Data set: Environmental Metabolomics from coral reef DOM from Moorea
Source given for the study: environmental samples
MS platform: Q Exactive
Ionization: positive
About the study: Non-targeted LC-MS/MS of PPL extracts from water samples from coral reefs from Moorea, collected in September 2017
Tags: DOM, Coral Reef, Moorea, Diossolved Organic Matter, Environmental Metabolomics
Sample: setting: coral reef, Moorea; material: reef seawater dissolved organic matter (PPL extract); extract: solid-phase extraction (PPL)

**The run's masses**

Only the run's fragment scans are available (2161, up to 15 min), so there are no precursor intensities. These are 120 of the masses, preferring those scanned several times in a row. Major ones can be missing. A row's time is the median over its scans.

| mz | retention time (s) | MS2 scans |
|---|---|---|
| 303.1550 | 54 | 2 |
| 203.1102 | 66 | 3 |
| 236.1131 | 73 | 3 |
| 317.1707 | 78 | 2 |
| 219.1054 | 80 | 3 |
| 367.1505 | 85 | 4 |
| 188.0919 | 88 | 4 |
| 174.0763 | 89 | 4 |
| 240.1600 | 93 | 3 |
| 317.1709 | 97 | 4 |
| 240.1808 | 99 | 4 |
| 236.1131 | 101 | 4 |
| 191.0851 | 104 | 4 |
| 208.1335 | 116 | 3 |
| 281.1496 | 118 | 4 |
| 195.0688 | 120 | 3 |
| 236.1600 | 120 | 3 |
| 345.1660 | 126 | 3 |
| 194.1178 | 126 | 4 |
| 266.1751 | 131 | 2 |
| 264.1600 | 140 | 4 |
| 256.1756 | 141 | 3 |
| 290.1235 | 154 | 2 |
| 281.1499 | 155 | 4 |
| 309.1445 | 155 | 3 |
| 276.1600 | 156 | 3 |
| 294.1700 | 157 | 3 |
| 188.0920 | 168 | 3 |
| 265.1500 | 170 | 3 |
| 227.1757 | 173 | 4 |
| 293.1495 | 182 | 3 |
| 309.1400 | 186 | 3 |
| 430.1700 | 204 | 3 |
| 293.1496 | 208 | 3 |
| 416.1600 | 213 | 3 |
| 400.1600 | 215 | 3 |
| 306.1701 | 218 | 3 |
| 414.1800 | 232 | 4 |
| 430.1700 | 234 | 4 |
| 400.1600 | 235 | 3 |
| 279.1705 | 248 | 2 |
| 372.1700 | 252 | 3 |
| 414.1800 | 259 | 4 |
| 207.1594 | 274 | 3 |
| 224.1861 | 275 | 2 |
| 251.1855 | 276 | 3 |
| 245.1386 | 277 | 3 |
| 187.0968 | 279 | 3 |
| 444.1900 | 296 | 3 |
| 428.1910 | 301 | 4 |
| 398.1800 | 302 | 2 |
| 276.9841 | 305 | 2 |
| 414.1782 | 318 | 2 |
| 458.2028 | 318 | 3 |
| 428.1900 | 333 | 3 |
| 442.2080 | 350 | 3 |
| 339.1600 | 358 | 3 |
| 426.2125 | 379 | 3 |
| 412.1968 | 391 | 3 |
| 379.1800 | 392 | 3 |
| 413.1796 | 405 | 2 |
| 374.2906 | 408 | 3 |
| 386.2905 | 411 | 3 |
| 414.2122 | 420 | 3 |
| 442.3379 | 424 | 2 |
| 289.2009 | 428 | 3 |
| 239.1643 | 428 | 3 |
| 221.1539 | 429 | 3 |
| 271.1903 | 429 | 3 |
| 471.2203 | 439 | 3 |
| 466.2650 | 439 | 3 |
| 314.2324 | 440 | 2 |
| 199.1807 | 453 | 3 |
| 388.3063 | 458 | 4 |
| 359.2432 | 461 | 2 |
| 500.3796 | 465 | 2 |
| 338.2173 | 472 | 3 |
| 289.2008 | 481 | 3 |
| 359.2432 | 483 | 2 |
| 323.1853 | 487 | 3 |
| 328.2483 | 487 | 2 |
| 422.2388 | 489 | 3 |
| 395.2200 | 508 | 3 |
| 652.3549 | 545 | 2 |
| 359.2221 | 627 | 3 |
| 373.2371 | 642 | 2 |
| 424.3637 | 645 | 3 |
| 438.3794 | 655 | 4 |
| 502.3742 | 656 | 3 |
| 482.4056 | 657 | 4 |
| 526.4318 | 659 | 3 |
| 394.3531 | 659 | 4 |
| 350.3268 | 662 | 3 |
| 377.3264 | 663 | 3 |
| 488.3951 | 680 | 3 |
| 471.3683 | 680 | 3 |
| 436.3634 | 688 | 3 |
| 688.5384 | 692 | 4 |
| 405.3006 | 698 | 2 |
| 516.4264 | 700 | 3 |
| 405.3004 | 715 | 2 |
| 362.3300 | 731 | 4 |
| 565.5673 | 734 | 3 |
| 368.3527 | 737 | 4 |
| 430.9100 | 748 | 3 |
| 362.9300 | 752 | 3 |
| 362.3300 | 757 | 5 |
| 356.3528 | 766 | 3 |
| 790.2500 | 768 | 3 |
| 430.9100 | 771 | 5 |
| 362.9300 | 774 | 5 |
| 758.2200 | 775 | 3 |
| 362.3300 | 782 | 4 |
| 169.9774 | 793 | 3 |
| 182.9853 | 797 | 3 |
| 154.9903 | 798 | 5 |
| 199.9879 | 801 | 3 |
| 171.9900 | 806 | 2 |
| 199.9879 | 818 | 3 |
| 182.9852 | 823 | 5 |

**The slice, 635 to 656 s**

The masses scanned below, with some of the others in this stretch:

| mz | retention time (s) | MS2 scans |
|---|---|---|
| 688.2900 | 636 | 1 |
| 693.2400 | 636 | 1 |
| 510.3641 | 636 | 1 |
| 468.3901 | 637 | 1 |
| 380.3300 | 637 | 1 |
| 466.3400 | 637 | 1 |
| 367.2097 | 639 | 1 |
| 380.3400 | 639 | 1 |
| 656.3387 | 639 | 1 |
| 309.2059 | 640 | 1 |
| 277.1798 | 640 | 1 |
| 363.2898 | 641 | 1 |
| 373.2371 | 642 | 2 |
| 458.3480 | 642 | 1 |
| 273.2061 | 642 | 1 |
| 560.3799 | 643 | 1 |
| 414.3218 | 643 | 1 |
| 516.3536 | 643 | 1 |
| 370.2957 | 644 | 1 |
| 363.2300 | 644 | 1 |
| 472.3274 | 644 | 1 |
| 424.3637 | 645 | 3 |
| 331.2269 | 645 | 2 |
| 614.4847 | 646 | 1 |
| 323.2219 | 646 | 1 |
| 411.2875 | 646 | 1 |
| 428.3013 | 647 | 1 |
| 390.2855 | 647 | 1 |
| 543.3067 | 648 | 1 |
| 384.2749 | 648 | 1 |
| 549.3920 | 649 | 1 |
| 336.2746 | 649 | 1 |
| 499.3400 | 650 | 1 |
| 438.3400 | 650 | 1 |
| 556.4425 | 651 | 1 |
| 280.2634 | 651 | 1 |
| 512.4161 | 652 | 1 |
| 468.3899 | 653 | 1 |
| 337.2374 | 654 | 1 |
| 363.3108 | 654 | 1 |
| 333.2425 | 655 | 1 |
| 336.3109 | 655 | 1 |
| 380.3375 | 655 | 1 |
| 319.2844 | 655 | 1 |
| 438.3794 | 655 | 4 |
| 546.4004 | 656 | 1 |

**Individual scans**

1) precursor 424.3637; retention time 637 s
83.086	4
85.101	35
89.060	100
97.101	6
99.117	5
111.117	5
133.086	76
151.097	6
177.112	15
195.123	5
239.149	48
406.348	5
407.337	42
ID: Likely Laureth-5, CCCCCCCCCCCCOCCOCCOCCOCCOCCO or a close isomer (C22H46O6, [M+NH4]+). Confidence 0.81. Class: Organooxygen compounds.
Peaks: 83.086 C6H11+; 85.101 C6H13+; 97.101 C7H13+; 99.117 C7H15+; 111.117 C8H15+; 151.097 C6H15O4+; 195.123 C8H19O5+; 239.149 C10H23O6+ (C12H27N lost); 407.337 C22H47O6+ (NH3 lost)

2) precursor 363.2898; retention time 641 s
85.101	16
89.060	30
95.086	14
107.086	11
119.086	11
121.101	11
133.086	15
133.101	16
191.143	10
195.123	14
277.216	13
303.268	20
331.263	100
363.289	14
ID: The ion is C23H39O3+. Confidence 0.94.
Peaks: 85.101 C6H13+; 95.086 C7H11+; 107.086 C8H11+; 119.086 C9H11+; 121.101 C9H13+; 133.101 C10H13+; 191.143 C13H19O+ (C10H20O2 lost); 277.216 C18H29O2+ (C5H10O lost); 303.268 C21H35O+ (C2H4O2 lost); 331.263 C22H35O2+ (CH4O lost); 363.289 C23H39O3+ precursor

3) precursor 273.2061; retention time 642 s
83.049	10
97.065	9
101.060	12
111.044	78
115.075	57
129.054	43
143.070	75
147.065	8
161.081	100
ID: Likely formula C15H28O4 ([M+H]+, ion C15H29O4+). Confidence 0.99. Class: Fatty Acyls.
Peaks: 83.049 C5H7O+ (C10H22O3 lost); 97.065 C6H9O+ (C9H20O3 lost); 101.060 C5H9O2+ (C10H20O2 lost); 111.044 C6H7O2+; 115.075 C6H11O2+ (C9H18O2 lost); 129.054 C6H9O3+ (C9H20O lost); 143.070 C7H11O3+ (C8H18O lost); 147.065 C6H11O4+ (C9H18 lost); 161.081 C7H13O4+ (C8H16 lost)

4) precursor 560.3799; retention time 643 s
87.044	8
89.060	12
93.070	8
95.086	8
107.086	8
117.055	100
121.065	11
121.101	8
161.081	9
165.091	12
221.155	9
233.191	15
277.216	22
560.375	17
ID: Likely formula C29H50O9 ([M+NH4]+, ion C29H54NO9+). Confidence 0.84.
Peaks: 87.044 C4H7O2+; 89.060 C4H9O2+; 93.070 C7H9+; 95.086 C7H11+; 107.086 C8H11+; 117.055 C5H9O3+; 121.065 C8H9O+; 121.101 C9H13+; 161.081 C7H13O4+; 165.091 C10H13O2+; 221.155 C14H21O2+; 233.191 C16H25O+; 277.216 C18H29O2+; 560.375 C29H54NO9+ precursor
Structure candidates for C29H50O9 [M+NH4]+, most likely first: CCCCCCCCc1ccc(OCCOCCOCCOCCOCCOCCOCC(=O)OC)cc1 (0.07); CCCCCCCCc1ccc(OCCOCCOCCOCCOCCOCCOCCC(=O)O)cc1 (0.04); other (0.89)

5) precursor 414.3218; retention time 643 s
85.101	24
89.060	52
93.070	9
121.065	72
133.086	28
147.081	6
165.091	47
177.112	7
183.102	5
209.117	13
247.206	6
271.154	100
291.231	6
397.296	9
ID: Likely formula C23H40O5 ([M+NH4]+, ion C23H44NO5+). Confidence 1.00.
Peaks: 85.101 C6H13+; 93.070 C7H9+; 121.065 C8H9O+; 147.081 C10H11O+; 165.091 C10H13O2+; 183.102 C10H15O3+; 209.117 C12H17O3+; 271.154 C14H23O5+ (C9H21N lost); 397.296 C23H41O5+ (NH3 lost)

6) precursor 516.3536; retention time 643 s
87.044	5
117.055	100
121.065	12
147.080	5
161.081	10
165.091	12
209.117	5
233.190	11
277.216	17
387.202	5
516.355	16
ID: Likely formula C27H46O8 ([M+NH4]+, ion C27H50NO8+). Confidence 1.00. Class: Benzene and substituted derivatives.
Peaks: 87.044 C4H7O2+; 117.055 C5H9O3+; 121.065 C8H9O+; 147.080 C10H11O+; 161.081 C7H13O4+; 165.091 C10H13O2+; 209.117 C12H17O3+; 233.190 C16H25O+; 277.216 C18H29O2+; 387.202 C19H31O8+ (C8H19N lost); 516.355 C27H50NO8+ precursor
Structure candidates for C27H46O8 [M+NH4]+, most likely first: COC(=O)COCCOCCOCCOCCOCCOc1ccc(C(C)(C)CC(C)(C)C)cc1 (in silico) (0.23); other (0.77)

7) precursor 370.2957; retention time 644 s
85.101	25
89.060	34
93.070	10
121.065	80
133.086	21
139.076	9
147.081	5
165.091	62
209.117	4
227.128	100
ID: Likely formula C21H36O4 ([M+NH4]+, ion C21H40NO4+). Confidence 0.99. Class: Phenol ethers.
Peaks: 85.101 C6H13+; 93.070 C7H9+; 121.065 C8H9O+; 139.076 C8H11O2+; 147.081 C10H11O+; 165.091 C10H13O2+; 227.128 C12H19O4+ (C9H21N lost)
Structure candidates for C21H36O4 [M+NH4]+, most likely first: CCCCCCC(C)(C)c1ccc(OCCOCCOCCO)cc1 (0.29); other (0.71)

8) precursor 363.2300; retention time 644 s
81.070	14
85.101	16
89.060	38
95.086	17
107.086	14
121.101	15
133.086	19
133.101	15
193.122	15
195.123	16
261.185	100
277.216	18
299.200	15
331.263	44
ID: Low-mass fragments fit 133.101 C10H13+, 133.086 C6H13O3+, 121.101 C9H13+, 107.086 C8H11+, 95.086 C7H11+, 89.060 C4H9O2+, 85.101 C6H13+, 81.070 C6H9+. Commonly read as 133.086 (polyethylene glycol unit), 89.060 (polyethylene glycol unit), though other structures fit.

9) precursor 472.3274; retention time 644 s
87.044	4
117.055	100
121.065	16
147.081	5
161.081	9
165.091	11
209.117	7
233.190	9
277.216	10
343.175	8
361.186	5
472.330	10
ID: Likely formula C25H42O7 ([M+NH4]+, ion C25H46NO7+). Confidence 0.99. Class: Benzene and substituted derivatives.
Peaks: 87.044 C4H7O2+; 117.055 C5H9O3+; 121.065 C8H9O+; 147.081 C10H11O+; 161.081 C7H13O4+; 165.091 C10H13O2+; 209.117 C12H17O3+; 233.190 C16H25O+; 277.216 C18H29O2+ (C7H17NO5 lost); 343.175 C17H27O7+ (C8H19N lost); 472.330 C25H46NO7+ precursor
Structure candidates for C25H42O7 [M+NH4]+, most likely first: COC(=O)COCCOCCOCCOCCOc1ccc(C(C)(C)CC(C)(C)C)cc1 (in silico) (0.21); CCCCCCCCc1ccc(OCCOCCOCCOCCOCC(=O)OC)cc1 (0.04); other (0.75)

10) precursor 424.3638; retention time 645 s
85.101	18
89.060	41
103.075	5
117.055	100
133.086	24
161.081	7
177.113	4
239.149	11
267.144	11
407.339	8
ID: Likely Laureth-5, CCCCCCCCCCCCOCCOCCOCCOCCOCCO or a close isomer (C22H46O6, [M+NH4]+). Confidence 0.89. Class: Organooxygen compounds.
Peaks: 85.101 C6H13+; 103.075 C5H11O2+; 117.055 C5H9O3+; 161.081 C7H13O4+; 239.149 C10H23O6+ (C12H27N lost)
Structure candidates for C22H46O6 [M+NH4]+, most likely first: Laureth-5, CCCCCCCCCCCCOCCOCCOCCOCCOCCO (0.47); CCCCCCCC(C)CCCOCCOCCOCCOCCOCCO (0.04); CCCCCCC(C)CCCCOCCOCCOCCOCCOCCO (0.03); other (0.46)

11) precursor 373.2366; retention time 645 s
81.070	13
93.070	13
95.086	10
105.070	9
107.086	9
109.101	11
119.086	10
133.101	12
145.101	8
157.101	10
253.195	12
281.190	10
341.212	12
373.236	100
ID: The ion is C23H33O4+. Confidence 0.99.
Peaks: 81.070 C6H9+; 93.070 C7H9+; 95.086 C7H11+; 105.070 C8H9+; 107.086 C8H11+; 109.101 C8H13+; 119.086 C9H11+; 133.101 C10H13+; 145.101 C11H13+; 157.101 C12H13+; 253.195 C19H25+ (C4H8O4 lost); 281.190 C20H25O+ (C3H8O3 lost); 341.212 C22H29O3+ (CH4O lost); 373.236 C23H33O4+ precursor

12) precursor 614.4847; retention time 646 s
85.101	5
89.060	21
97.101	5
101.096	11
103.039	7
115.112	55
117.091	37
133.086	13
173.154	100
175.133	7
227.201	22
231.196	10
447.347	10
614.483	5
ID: Likely formula C31H64O10 ([M+NH4]+, ion C31H68NO10+). Confidence 0.97. Class: Organooxygen compounds.
Peaks: 85.101 C6H13+; 89.060 C4H9O2+; 97.101 C7H13+; 101.096 C6H13O+; 103.039 C4H7O3+; 115.112 C7H15O+; 117.091 C6H13O2+; 133.086 C6H13O3+; 173.154 C10H21O2+; 175.133 C9H19O3+; 227.201 C14H27O2+; 231.196 C13H27O3+; 614.483 C31H68NO10+ precursor
Structure candidates for C31H64O10 [M+NH4]+, most likely first: CCCCOCC(C)OCC(C)OCC(C)OCC(C)OCC(C)OCC(C)OCC(C)OCC(C)OCC(C)O (0.43); CCCCOC(C)COC(C)COC(C)COC(C)COC(C)COC(C)COC(C)COC(C)COC(C)CO (0.14); other (0.43)

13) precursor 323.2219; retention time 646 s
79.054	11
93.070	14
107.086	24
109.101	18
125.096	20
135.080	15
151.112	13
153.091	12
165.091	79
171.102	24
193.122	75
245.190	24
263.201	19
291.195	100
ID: The ion is C19H31O4+. Confidence 1.00.
Peaks: 79.054 C6H7+; 93.070 C7H9+; 107.086 C8H11+; 109.101 C8H13+; 125.096 C8H13O+ (C11H18O3 lost); 135.080 C9H11O+ (C10H20O3 lost); 151.112 C10H15O+ (C9H16O3 lost); 153.091 C9H13O2+ (C10H18O2 lost); 165.091 C10H13O2+ (C9H18O2 lost); 171.102 C9H15O3+ (C10H16O lost); 193.122 C12H17O2+ (C7H14O2 lost); 245.190 C17H25O+ (C2H6O3 lost); 263.201 C17H27O2+ (C2H4O2 lost); 291.195 C18H27O3+ (CH4O lost)

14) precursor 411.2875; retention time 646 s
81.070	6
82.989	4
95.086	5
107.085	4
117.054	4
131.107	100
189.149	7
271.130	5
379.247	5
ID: Tentative composition C25H40NaO3+. This ion alone may not settle the call. Confidence 0.82.
Peaks: 81.070 C6H9+; 95.086 C7H11+; 107.085 C8H11+; 117.054 C5H9O3+; 131.107 C7H15O2+; 189.149 C10H21O3+

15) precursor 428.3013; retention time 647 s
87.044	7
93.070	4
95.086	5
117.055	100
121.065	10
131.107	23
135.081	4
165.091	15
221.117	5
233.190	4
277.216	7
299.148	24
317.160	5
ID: Likely formula C23H38O6 ([M+NH4]+, ion C23H42NO6+). Confidence 0.95. Class: Benzene and substituted derivatives.
Peaks: 87.044 C4H7O2+; 93.070 C7H9+; 95.086 C7H11+; 117.055 C5H9O3+; 121.065 C8H9O+; 131.107 C7H15O2+; 135.081 C9H11O+; 165.091 C10H13O2+; 221.117 C13H17O3+; 233.190 C16H25O+ (C7H17NO5 lost); 277.216 C18H29O2+ (C5H13NO4 lost); 299.148 C15H23O6+ (C8H19N lost)
Structure candidates for C23H38O6 [M+NH4]+, most likely first: COC(=O)COCCOCCOCCOc1ccc(C(C)(C)CC(C)(C)C)cc1 (in silico) (0.20); CCCCCCCCc1ccc(OCCOCCOCCOCC(=O)OC)cc1 (0.04); other (0.76)

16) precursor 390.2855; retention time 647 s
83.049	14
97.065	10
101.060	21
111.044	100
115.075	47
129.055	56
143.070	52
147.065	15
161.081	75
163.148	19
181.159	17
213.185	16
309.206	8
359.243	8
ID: Likely formula C20H36O6 ([M+NH4]+, ion C20H40NO6+). Confidence 1.00. Class: Fatty Acyls.
Peaks: 83.049 C5H7O+; 97.065 C6H9O+; 101.060 C5H9O2+; 111.044 C6H7O2+; 115.075 C6H11O2+; 129.055 C6H9O3+; 143.070 C7H11O3+; 147.065 C6H11O4+; 161.081 C7H13O4+; 163.148 C12H19+; 181.159 C12H21O+; 213.185 C13H25O2+ (C7H15NO4 lost); 309.206 C18H29O4+; 359.243 C19H35O6+ (CH5N lost)

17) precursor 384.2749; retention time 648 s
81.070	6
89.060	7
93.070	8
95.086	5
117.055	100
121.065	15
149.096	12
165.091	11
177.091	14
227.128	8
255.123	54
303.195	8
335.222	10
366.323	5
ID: Likely formula C21H34O5 ([M+NH4]+, ion C21H38NO5+). Confidence 0.94. Class: Benzene and substituted derivatives.
Peaks: 81.070 C6H9+; 93.070 C7H9+; 95.086 C7H11+; 117.055 C5H9O3+; 121.065 C8H9O+; 149.096 C10H13O+; 165.091 C10H13O2+; 177.091 C11H13O2+; 227.128 C12H19O4+ (C9H19NO lost); 255.123 C13H19O5+ (C8H19N lost); 303.195 C19H27O3+; 335.222 C20H31O4+
Structure candidates for C21H34O5 [M+NH4]+, most likely first: COC(=O)COCCOCCOc1ccc(C(C)(C)CC(C)(C)C)cc1 (in silico) (0.17); other (0.83)

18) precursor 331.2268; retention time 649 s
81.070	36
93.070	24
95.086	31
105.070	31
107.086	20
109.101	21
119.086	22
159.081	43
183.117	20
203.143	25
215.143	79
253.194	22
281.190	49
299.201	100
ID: Tentatively CCCCCC=CC=C1C=CC(=O)C1CC=CCCCC(=O)OC or a related isomer (C21H30O3, [M+H]+). Confidence 0.51.
Peaks: 81.070 C6H9+; 93.070 C7H9+; 95.086 C7H11+; 105.070 C8H9+; 107.086 C8H11+; 109.101 C8H13+; 119.086 C9H11+; 159.081 C11H11O+ (C10H20O2 lost); 183.117 C14H15+ (C7H16O3 lost); 203.143 C14H19O+ (C7H12O2 lost); 215.143 C15H19O+ (C6H12O2 lost); 281.190 C20H25O+; 299.201 C20H27O2+ (CH4O lost)
Structure candidates for C21H30O3 [M+H]+, most likely first: CCCCCC=CC=C1C=CC(=O)C1CC=CCCCC(=O)OC (0.13); other (0.87)

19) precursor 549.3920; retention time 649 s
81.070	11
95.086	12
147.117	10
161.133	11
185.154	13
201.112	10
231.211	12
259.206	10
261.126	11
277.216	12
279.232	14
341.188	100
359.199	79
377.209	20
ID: Low-mass fragments fit 161.133 C12H17+, 147.117 C11H15+, 95.086 C7H11+, 81.070 C6H9+.

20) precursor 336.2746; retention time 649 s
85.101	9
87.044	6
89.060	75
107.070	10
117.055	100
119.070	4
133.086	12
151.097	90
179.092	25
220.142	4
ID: Likely formula C17H34O5 ([M+NH4]+, ion C17H38NO5+). Confidence 0.98.
Peaks: 85.101 C6H13+; 87.044 C4H7O2+; 107.070 C4H11O3+; 117.055 C5H9O3+; 119.070 C5H11O3+; 151.097 C6H15O4+ (C11H23NO lost); 179.092 C7H15O5+ (C10H23N lost)
Structure candidates for C17H34O5 [M+NH4]+, most likely first: methyl 2-[2-(2-decoxyethoxy)ethoxy]acetate, CCCCCCCCCCOCCOCCOCC(=O)OC (0.22); other (0.78)

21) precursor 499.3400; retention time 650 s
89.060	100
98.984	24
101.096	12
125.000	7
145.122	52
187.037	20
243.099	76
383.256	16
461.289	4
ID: Likely formula C24H51O8P ([M+H]+, ion C24H52O8P+). Confidence 0.91. Class: Organic phosphoric acids and derivatives.
Peaks: 89.060 C4H9O2+; 98.984 H4O4P+; 101.096 C6H13O+; 125.000 C2H6O4P+; 145.122 C8H17O2+; 187.037 C4H12O6P+; 243.099 C8H20O6P+; 383.256 C18H40O6P+ (C6H12O2 lost)

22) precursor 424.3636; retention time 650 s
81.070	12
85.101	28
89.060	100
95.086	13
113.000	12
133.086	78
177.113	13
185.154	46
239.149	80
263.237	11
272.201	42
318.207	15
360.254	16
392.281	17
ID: Likely Laureth-5, CCCCCCCCCCCCOCCOCCOCCOCCOCCO or a close isomer (C22H46O6, [M+NH4]+). Confidence 0.75. Class: Organooxygen compounds.
Peaks: 81.070 C6H9+; 85.101 C6H13+; 95.086 C7H11+; 185.154 C11H21O2+; 239.149 C10H23O6+ (C12H27N lost)

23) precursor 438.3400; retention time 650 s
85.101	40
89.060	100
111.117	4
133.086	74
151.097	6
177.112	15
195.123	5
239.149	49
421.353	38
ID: Low-mass fragments fit 151.097 C6H15O4+, 133.086 C6H13O3+, 89.060 C4H9O2+, 85.101 C6H13+. Commonly read as 133.086 (polyethylene glycol unit), 89.060 (polyethylene glycol unit), though other structures fit.

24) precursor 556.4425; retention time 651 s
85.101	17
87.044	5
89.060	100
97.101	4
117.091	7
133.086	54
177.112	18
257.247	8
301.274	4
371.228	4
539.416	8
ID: Tentatively Octaethylene glycol monododecyl ether, CCCCCCCCCCCCOCCOCCOCCOCCOCCOCCOCCOCCO or a related isomer (C28H58O9, [M+NH4]+). Confidence 0.58. Class: Organooxygen compounds.
Peaks: 85.101 C6H13+; 87.044 C4H7O2+; 89.060 C4H9O2+; 97.101 C7H13+; 117.091 C6H13O2+; 133.086 C6H13O3+; 177.112 C8H17O4+; 257.247 C16H33O2+; 301.274 C18H37O3+; 371.228 C16H35O9+ (C12H27N lost); 539.416 C28H59O9+ (NH3 lost)

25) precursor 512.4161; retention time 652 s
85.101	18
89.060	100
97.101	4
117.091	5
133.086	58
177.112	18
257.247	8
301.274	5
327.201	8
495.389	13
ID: Likely Dodecylheptaglycol, CCCCCCCCCCCCOCCOCCOCCOCCOCCOCCOCCO or a close isomer (C26H54O8, [M+NH4]+). Confidence 0.70. Class: Organooxygen compounds.
Peaks: 85.101 C6H13+; 89.060 C4H9O2+; 97.101 C7H13+; 117.091 C6H13O2+; 133.086 C6H13O3+; 177.112 C8H17O4+; 257.247 C16H33O2+; 327.201 C14H31O8+ (C12H27N lost); 495.389 C26H55O8+ (NH3 lost)

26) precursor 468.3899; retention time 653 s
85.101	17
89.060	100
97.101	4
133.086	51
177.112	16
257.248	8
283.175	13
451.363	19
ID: Likely formula C24H50O7 ([M+NH4]+, ion C24H54NO7+). Confidence 0.82. Class: Organooxygen compounds.
Peaks: 85.101 C6H13+; 97.101 C7H13+; 257.248 C16H33O2+; 283.175 C12H27O7+ (C12H27N lost); 451.363 C24H51O7+ (NH3 lost)
Structure candidates for C24H50O7 [M+NH4]+, most likely first: Hexaethylene glycol monododecyl ether, CCCCCCCCCCCCOCCOCCOCCOCCOCCOCCO (0.38); CCCCCCCCCCC(C)OCCOCCOCCOCCOCCOCCO (in silico) (0.05); other (0.57)

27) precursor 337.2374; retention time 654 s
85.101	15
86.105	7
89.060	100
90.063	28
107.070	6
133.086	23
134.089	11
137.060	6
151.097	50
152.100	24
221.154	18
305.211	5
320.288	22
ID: Likely formula C20H32O4 ([M+H]+, ion C20H33O4+). Confidence 0.84.
Peaks: 85.101 C6H13+; 107.070 C4H11O3+; 137.060 C8H9O2+; 151.097 C6H15O4+ (C14H18 lost); 221.154 C14H21O2+ (C6H12O2 lost); 305.211 C19H29O3+ (CH4O lost)

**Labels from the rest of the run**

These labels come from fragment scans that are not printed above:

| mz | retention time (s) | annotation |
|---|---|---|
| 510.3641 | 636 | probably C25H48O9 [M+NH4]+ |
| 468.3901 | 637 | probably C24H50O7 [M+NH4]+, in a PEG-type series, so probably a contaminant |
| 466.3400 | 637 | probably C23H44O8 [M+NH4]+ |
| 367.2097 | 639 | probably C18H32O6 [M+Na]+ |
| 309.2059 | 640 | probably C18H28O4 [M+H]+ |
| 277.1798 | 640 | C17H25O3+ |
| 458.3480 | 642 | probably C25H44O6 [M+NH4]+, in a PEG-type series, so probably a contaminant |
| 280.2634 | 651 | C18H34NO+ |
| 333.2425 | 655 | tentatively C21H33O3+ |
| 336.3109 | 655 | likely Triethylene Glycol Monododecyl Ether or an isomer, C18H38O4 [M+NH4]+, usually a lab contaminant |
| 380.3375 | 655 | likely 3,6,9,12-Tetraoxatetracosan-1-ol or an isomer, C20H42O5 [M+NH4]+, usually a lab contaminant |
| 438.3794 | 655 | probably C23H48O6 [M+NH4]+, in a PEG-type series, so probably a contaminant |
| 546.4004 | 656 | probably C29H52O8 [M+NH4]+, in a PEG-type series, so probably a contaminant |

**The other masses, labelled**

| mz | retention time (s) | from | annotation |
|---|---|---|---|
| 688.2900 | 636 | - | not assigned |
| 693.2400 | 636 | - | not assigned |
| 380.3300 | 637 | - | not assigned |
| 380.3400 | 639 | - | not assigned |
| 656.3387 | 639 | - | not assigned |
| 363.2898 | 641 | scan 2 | C23H39O3+ |
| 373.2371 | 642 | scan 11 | C23H33O4+ |
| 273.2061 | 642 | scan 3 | probably C15H28O4 [M+H]+ |
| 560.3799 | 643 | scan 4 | probably C29H50O9 [M+NH4]+, in a PEG-type series, so probably a contaminant |
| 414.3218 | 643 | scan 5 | probably C23H40O5 [M+NH4]+, in a PEG-type series, so probably a contaminant |
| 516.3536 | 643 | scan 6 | probably C27H46O8 [M+NH4]+, in a PEG-type series, so probably a contaminant |
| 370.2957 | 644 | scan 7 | probably C21H36O4 [M+NH4]+, in a PEG-type series, so probably a contaminant |
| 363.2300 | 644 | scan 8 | not assigned |
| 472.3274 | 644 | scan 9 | probably C25H42O7 [M+NH4]+, in a PEG-type series, so probably a contaminant |
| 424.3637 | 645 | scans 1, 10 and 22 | likely Laureth-5 or an isomer, C22H46O6 [M+NH4]+, usually a lab contaminant |
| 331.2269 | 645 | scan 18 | tentatively CCCCCC=CC=C1C=CC(=O)C1CC=CCCCC(=O)OC or an isomer, C21H30O3 [M+H]+ |
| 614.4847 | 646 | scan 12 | probably C31H64O10 [M+NH4]+, in a PEG-type series, so probably a contaminant |
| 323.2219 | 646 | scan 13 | C19H31O4+ |
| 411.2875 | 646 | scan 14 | tentatively C25H40NaO3+ |
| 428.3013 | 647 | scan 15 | probably C23H38O6 [M+NH4]+, in a PEG-type series, so probably a contaminant |
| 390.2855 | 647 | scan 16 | probably C20H36O6 [M+NH4]+ |
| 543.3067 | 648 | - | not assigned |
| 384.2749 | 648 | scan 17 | probably C21H34O5 [M+NH4]+, in a PEG-type series, so probably a contaminant |
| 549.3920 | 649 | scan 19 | not assigned |
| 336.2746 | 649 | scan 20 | probably C17H34O5 [M+NH4]+ |
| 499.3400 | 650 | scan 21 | probably C24H51O8P [M+H]+ |
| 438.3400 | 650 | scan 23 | not assigned |
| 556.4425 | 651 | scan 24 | tentatively Octaethylene glycol monododecyl ether or an isomer, C28H58O9 [M+NH4]+, usually a lab contaminant |
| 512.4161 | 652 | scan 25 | likely Dodecylheptaglycol or an isomer, C26H54O8 [M+NH4]+, usually a lab contaminant |
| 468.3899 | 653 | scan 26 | probably C24H50O7 [M+NH4]+, in a PEG-type series, so probably a contaminant |
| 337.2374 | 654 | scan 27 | probably C20H32O4 [M+H]+ |
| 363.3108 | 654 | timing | probably [M+H]+ of the molecule that gives 380.3375 (likely 3,6,9,12-Tetraoxatetracosan-1-ol or an isomer), usually a lab contaminant |
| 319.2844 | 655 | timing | probably [M+H]+ of the molecule that gives 336.3109 (likely Triethylene Glycol Monododecyl Ether or an isomer), usually a lab contaminant |

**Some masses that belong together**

- At 655 s, 2 masses probably come from one molecule, likely Triethylene Glycol Monododecyl Ether or an isomer (C18H38O4), usually a lab contaminant: 336.3109 [M+NH4]+ and 319.2844 [M+H]+.
- At 655 s, 2 masses probably come from one molecule, likely 3,6,9,12-Tetraoxatetracosan-1-ol or an isomer (C20H42O5), usually a lab contaminant: 380.3375 [M+NH4]+ and 363.3108 [M+H]+.